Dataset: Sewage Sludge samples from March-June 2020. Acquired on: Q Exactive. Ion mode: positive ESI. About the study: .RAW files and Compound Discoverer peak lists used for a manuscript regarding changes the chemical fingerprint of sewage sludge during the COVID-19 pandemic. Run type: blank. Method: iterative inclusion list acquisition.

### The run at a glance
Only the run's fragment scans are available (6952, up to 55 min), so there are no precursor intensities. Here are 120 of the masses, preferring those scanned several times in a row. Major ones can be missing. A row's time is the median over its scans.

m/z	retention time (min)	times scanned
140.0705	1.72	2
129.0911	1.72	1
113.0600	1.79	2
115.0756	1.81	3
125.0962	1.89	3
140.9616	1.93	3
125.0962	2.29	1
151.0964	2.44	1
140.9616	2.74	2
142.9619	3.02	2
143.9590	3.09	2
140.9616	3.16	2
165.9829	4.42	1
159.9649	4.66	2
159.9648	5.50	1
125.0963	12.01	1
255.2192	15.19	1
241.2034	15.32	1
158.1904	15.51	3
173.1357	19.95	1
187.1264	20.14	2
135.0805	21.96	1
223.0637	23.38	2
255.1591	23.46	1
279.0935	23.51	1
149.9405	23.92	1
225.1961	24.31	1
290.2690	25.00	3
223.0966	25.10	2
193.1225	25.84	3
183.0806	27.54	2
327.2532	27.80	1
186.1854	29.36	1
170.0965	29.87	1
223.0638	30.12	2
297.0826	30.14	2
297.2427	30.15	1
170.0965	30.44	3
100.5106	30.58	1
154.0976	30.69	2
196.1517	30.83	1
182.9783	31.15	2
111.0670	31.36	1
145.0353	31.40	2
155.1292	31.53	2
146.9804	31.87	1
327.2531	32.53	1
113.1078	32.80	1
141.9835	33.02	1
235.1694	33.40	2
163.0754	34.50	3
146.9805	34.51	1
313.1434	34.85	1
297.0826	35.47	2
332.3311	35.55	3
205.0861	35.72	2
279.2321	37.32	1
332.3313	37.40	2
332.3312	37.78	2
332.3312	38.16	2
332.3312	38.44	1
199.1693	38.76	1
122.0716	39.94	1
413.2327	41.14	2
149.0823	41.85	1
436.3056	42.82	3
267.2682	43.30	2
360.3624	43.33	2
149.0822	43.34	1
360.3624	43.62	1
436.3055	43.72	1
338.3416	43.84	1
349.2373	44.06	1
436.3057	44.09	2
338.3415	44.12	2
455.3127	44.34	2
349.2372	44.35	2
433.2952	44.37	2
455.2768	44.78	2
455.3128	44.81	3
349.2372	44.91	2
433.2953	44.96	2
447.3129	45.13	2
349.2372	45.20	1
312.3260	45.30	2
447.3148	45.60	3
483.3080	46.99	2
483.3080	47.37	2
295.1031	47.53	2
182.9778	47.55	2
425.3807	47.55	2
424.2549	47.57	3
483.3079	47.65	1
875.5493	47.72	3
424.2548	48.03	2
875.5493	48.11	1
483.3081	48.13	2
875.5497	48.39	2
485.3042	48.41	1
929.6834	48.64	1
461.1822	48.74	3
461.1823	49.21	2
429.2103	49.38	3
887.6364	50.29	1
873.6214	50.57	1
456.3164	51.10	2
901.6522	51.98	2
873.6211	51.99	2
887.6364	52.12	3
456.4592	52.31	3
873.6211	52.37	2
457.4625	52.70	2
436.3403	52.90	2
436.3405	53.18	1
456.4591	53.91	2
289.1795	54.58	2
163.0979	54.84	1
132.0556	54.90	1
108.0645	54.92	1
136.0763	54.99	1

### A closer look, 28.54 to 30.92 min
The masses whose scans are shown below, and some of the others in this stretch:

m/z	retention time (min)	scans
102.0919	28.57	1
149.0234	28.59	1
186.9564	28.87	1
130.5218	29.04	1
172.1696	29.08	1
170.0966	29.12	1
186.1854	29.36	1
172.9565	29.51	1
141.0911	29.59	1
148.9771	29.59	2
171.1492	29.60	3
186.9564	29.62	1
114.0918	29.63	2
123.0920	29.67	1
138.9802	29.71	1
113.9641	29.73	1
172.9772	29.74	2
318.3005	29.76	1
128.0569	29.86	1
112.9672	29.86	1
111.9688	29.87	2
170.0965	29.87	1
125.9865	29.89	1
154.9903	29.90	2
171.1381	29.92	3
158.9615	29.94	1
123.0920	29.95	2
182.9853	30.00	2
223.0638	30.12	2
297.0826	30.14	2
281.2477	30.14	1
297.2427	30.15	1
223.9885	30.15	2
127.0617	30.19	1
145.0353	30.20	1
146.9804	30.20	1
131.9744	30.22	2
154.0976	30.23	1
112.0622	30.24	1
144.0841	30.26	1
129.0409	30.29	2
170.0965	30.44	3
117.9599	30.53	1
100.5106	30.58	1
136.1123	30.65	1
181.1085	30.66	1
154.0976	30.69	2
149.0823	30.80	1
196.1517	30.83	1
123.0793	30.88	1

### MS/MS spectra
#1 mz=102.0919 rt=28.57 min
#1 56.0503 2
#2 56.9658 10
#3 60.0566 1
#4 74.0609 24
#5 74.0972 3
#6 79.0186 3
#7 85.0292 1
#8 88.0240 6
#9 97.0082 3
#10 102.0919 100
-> The ion is C5H12NO+. (p = 0.92).
Peaks: 102.0919: C5H12NO+ precursor; 74.0972: C4H12N+ (CO lost); 74.0609: C3H8NO+ (C2H4 lost); 56.0503: C3H6N+ (C2H6O lost)

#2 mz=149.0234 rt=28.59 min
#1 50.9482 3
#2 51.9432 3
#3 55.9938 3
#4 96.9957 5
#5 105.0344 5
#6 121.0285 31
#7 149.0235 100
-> The ion is C8H5O3+. (p = 0.94).
Peaks: 149.0235: C8H5O3+ precursor; 121.0285: C7H5O2+ (CO lost); 105.0344: C7H5O+ (CO2 lost)

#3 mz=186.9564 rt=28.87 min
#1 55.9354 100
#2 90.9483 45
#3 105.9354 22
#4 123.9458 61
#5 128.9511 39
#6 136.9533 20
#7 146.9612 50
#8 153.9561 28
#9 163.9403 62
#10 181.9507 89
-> Likely inorganic or metal-containing ion. (p = 0.80)

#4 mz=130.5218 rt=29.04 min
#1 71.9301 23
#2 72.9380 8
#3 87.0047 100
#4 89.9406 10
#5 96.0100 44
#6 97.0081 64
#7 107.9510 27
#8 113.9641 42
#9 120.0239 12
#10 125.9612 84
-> Likely inorganic or metal-containing ion. (p = 0.80)

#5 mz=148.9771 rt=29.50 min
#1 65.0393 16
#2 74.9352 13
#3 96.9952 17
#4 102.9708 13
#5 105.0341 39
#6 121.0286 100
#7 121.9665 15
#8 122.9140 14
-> Precursor loses HCN to 121.9665. Formula: undetermined. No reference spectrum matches.

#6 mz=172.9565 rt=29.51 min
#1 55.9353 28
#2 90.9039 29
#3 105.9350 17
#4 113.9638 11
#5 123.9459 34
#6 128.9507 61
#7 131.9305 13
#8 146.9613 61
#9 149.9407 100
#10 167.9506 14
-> Likely inorganic or metal-containing ion. (p = 0.80)

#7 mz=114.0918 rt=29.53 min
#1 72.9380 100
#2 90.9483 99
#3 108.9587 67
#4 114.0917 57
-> Best ion formula, uncertain: C6H12NO+. Much of the strong signal is not assigned to this ion.

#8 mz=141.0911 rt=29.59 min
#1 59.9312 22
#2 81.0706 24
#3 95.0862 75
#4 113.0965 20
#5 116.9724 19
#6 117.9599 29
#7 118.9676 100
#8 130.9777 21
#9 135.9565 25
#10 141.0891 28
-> C8H13O2+; most likely C8H12O2 as [M+H]+. No structure assigned. Much of the strong signal is not assigned to this ion.

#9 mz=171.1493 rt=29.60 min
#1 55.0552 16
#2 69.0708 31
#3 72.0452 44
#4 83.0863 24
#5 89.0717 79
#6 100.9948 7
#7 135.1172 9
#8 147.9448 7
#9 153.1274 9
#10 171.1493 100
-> Tentatively 3-Cyclohexyl-1,1-dimethylurea, CN(C)C(=O)NC1CCCCC1 (C9H18N2O, [M+H]+). (p = 0.60).
Chance of each structure for C9H18N2O [M+H]+: 3-Cyclohexyl-1,1-dimethylurea, CN(C)C(=O)NC1CCCCC1: 60%; none of these: 40%
Peaks: 171.1493: C9H19N2O+ precursor; 89.0717: C3H9N2O+ (C6H10 lost); 83.0863: C6H11+ (C3H8N2O lost); 72.0452: C3H6NO+ (C6H13N lost); 69.0708: C5H9+; 55.0552: C4H7+

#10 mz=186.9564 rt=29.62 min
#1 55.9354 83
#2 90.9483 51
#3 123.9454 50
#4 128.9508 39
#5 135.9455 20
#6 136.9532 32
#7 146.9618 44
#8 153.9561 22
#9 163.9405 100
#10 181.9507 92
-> Likely inorganic or metal-containing ion. (p = 0.80)

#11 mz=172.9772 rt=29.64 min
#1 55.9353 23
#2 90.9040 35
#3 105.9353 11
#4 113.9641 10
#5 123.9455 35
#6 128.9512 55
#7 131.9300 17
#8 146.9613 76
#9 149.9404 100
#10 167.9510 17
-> Likely inorganic or metal-containing ion. (p = 0.80)

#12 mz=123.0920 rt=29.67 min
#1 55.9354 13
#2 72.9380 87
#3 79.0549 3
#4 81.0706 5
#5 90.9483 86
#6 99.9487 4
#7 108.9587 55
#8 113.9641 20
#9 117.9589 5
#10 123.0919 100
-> Best ion formula, uncertain: C7H11N2+. This spectrum alone may not be enough to confirm it. Much of the strong signal is not assigned to this ion.

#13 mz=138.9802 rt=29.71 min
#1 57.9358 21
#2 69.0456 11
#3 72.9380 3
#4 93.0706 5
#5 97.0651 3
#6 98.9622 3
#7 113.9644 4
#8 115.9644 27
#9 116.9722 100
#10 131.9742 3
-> Likely inorganic or metal-containing ion. (p = 0.80)

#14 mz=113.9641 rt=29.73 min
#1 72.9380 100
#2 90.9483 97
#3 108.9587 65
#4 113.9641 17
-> Probably not a sample metabolite as such: iron adduct ion, FeC2H4NO+. (p = 0.97)

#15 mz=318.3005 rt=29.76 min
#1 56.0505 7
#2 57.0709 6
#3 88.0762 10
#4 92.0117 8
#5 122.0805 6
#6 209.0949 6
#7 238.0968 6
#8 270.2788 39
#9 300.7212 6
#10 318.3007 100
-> Best ion formula, uncertain: C18H40NO3+.

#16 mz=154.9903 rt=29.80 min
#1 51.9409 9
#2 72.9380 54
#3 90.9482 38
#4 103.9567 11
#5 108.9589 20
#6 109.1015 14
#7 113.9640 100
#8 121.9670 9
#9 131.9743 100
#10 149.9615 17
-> Likely inorganic or metal-containing ion. (p = 0.80)

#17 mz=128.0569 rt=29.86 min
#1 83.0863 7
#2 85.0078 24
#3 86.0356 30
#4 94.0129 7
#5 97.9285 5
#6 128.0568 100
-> Best ion formula, uncertain: C3H6N5O+. A better scan would help confirm this.

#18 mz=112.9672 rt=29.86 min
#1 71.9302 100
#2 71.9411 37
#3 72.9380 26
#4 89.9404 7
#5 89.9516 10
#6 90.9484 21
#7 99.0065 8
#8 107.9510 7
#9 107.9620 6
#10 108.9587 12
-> Likely inorganic or metal-containing ion. (p = 0.80)

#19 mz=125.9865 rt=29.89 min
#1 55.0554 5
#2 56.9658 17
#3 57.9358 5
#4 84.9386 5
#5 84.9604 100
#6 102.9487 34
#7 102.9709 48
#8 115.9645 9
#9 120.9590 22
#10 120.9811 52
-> Likely inorganic or metal-containing ion. (p = 0.80)

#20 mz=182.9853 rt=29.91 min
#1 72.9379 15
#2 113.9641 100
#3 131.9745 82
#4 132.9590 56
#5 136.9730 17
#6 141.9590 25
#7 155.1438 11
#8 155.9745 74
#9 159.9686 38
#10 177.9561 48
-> Likely inorganic or metal-containing ion. (p = 0.80)

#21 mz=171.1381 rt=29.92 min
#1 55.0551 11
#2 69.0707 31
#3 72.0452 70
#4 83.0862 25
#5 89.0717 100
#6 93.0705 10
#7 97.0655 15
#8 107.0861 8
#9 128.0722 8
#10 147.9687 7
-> C10H19O2+; most likely C10H18O2 as [M+H]+. No structure assigned.

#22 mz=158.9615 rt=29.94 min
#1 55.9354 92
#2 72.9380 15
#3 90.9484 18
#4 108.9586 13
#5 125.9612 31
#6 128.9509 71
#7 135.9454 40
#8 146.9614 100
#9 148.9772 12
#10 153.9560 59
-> Likely salt cluster ion. (p = 0.80)

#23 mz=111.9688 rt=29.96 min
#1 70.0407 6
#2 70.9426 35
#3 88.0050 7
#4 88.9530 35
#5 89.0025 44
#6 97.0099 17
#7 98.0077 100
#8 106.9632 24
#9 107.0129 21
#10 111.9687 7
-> Likely inorganic or metal-containing ion. A better scan would help confirm this. (p = 0.71)

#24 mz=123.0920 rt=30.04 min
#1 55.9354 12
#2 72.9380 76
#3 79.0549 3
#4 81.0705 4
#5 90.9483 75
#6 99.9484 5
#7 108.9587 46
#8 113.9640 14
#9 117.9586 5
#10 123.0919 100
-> Best ion formula, uncertain: C7H11N2+. This spectrum alone may not be enough to confirm it. Much of the strong signal is not assigned to this ion.

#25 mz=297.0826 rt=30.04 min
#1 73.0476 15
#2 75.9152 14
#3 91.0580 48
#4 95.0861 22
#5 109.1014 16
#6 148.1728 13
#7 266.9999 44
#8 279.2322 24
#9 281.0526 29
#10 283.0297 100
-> Likely metal adduct ion. (p = 0.80)

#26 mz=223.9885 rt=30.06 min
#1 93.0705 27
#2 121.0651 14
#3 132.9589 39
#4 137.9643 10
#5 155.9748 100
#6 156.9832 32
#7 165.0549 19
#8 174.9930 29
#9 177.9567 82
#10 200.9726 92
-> Likely inorganic or metal-containing ion. (p = 0.80)

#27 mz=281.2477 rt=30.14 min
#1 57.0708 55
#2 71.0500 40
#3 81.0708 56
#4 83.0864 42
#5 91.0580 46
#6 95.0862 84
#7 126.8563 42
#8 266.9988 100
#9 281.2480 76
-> C18H33O2+; most likely C18H32O2 as [M+H]+. No structure assigned. (p = 0.91).
Peaks: 281.2480: C18H33O2+ precursor; 95.0862: C7H11+; 83.0864: C6H11+; 81.0708: C6H9+; 71.0500: C4H7O+; 57.0708: C4H9+

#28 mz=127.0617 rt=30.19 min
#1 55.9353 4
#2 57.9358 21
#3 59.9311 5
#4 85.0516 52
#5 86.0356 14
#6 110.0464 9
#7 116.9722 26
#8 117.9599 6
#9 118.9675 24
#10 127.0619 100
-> Best ion formula, uncertain: C4H7N4O+.

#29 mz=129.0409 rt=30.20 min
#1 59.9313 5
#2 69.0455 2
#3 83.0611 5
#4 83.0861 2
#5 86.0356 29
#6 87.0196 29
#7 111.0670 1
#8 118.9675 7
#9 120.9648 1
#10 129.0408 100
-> [M+H]+ of C3H4N4O2; a weak lead is Terbuthylazine-TP MT24 (LM1), Nc1nc(O)nc(O)n1 or something close to it. (p = 0.62). Class: Triazines.
Chance of each structure for C3H4N4O2 [M+H]+: Terbuthylazine-TP MT24 (LM1), Nc1nc(O)nc(O)n1: 36%; N=c1nc(O)ncn1O (in silico): 3%; none of these: 61%
Peaks: 129.0408: C3H5N4O2+ precursor; 87.0196: C2H3N2O2+ (CH2N2 lost)

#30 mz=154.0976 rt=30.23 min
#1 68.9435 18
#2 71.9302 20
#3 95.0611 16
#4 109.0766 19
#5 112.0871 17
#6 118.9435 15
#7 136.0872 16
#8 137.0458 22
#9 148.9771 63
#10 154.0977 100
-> C7H12N3O+; most likely C7H11N3O as [M+H]+. No structure assigned.

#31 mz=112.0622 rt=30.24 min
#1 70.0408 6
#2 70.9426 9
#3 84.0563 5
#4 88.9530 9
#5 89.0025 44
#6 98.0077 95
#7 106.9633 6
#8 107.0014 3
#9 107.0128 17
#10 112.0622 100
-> Best ion formula, uncertain: C3H6N5+.

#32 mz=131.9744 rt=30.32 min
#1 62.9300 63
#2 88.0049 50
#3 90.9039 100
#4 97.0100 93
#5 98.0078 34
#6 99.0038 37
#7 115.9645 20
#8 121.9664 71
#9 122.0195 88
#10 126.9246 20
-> Formula: undetermined. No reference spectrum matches.

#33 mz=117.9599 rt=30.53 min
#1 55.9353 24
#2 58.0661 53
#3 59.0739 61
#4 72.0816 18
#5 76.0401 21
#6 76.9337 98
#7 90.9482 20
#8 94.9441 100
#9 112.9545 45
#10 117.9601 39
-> Likely inorganic or metal-containing ion. (p = 0.80)

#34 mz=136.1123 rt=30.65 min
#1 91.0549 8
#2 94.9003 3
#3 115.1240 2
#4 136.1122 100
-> Best ion formula, uncertain: C9H14N+. (p = 0.86).
Peaks: 136.1122: C9H14N+ precursor; 91.0549: C7H7+ (C2H7N lost)

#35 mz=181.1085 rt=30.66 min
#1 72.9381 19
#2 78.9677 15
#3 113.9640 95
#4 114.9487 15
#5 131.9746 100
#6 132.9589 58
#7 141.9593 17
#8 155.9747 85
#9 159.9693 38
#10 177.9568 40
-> Best ion formula, uncertain: C8H13N4O+. Another ion of the same compound would help confirm this. Much of the strong signal is not assigned to this ion.

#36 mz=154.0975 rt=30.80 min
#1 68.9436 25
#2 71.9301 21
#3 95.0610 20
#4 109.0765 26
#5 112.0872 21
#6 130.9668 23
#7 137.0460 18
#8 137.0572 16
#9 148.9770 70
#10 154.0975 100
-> C7H12N3O+; most likely C7H11N3O as [M+H]+. No structure assigned.

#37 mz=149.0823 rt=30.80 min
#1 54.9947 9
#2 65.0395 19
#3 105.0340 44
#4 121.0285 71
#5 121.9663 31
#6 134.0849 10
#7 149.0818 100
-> Best ion formula, uncertain: C7H9N4+. This spectrum alone may not be enough to confirm it.

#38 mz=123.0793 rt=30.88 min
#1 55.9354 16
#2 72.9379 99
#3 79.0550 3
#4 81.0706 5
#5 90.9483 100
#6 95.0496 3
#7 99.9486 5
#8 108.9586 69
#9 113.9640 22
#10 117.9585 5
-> Best ion formula, uncertain: C8H11O+. Much of the strong signal is not assigned to this ion.

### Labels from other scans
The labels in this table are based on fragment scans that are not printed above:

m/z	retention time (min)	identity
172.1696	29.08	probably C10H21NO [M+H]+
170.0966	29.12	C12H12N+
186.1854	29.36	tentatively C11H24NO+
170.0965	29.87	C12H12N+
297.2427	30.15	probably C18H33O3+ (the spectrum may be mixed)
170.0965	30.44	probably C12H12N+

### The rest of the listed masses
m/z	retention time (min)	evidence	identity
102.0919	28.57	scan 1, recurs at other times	C5H12NO+ (perhaps background, or a peak's tail)
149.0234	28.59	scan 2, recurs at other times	C8H5O3+ (perhaps background, or a peak's tail)
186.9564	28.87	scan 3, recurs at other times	probably an inorganic or metal-containing ion (perhaps background, or a peak's tail)
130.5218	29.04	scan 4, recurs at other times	probably an inorganic or metal-containing ion (perhaps background, or a peak's tail)
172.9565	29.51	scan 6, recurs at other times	probably an inorganic or metal-containing ion (perhaps background, or a peak's tail)
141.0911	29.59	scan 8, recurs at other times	probably C8H12O2 [M+H]+ (the spectrum may be mixed) (perhaps background, or a peak's tail)
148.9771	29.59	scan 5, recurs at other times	no label (perhaps background, or a peak's tail)
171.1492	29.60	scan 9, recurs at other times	tentatively 3-Cyclohexyl-1,1-dimethylurea, C9H18N2O [M+H]+ (perhaps background, or a peak's tail)
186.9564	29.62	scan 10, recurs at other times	probably an inorganic or metal-containing ion (perhaps background, or a peak's tail)
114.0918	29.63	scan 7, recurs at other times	tentatively C6H12NO+ (the spectrum may be mixed) (perhaps background, or a peak's tail)
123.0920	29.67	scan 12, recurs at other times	tentatively C7H11N2+ (the spectrum may be mixed) (perhaps background, or a peak's tail)
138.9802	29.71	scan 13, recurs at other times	probably an inorganic or metal-containing ion (perhaps background, or a peak's tail)
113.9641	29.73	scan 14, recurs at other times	probably an iron adduct ion (perhaps background, or a peak's tail)
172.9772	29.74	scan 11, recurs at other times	probably an inorganic or metal-containing ion (perhaps background, or a peak's tail)
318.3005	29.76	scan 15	tentatively C18H40NO3+
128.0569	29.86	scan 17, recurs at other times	tentatively C3H6N5O+ (perhaps background, or a peak's tail)
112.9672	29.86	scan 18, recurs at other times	probably an inorganic or metal-containing ion (perhaps background, or a peak's tail)
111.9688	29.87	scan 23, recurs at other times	probably an inorganic or metal-containing ion (perhaps background, or a peak's tail)
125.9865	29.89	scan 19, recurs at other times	probably an inorganic or metal-containing ion (perhaps background, or a peak's tail)
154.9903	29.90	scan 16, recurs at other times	probably an inorganic or metal-containing ion (perhaps background, or a peak's tail)
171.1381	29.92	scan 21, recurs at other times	probably C10H18O2 [M+H]+ (perhaps background, or a peak's tail)
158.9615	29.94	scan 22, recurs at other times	probably a salt cluster ion (perhaps background, or a peak's tail)
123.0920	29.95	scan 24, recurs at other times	tentatively C7H11N2+ (the spectrum may be mixed) (perhaps background, or a peak's tail)
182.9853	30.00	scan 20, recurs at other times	probably an inorganic or metal-containing ion (perhaps background, or a peak's tail)
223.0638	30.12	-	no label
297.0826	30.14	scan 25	probably a metal adduct ion
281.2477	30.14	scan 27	probably C18H32O2 [M+H]+
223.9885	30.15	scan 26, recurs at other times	probably an inorganic or metal-containing ion (perhaps background, or a peak's tail)
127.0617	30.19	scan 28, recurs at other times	tentatively C4H7N4O+ (perhaps background, or a peak's tail)
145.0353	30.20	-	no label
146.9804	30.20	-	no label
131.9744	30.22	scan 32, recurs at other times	no label (perhaps background, or a peak's tail)
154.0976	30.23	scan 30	probably C7H11N3O [M+H]+
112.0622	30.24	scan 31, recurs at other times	tentatively C3H6N5+ (perhaps background, or a peak's tail)
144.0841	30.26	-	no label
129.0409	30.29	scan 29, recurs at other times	tentatively Terbuthylazine-TP MT24 (LM1) or an isomer, C3H4N4O2 [M+H]+ (perhaps background, or a peak's tail)
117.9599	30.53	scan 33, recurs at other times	probably an inorganic or metal-containing ion (perhaps background, or a peak's tail)
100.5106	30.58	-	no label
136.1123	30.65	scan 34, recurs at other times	tentatively C9H14N+ (perhaps background, or a peak's tail)
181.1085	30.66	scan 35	tentatively C8H13N4O+ (the spectrum may be mixed)
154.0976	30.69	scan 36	probably C7H11N3O [M+H]+
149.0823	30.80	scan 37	tentatively C7H9N4+
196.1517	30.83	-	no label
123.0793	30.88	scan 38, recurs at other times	tentatively C8H11O+ (the spectrum may be mixed) (perhaps background, or a peak's tail)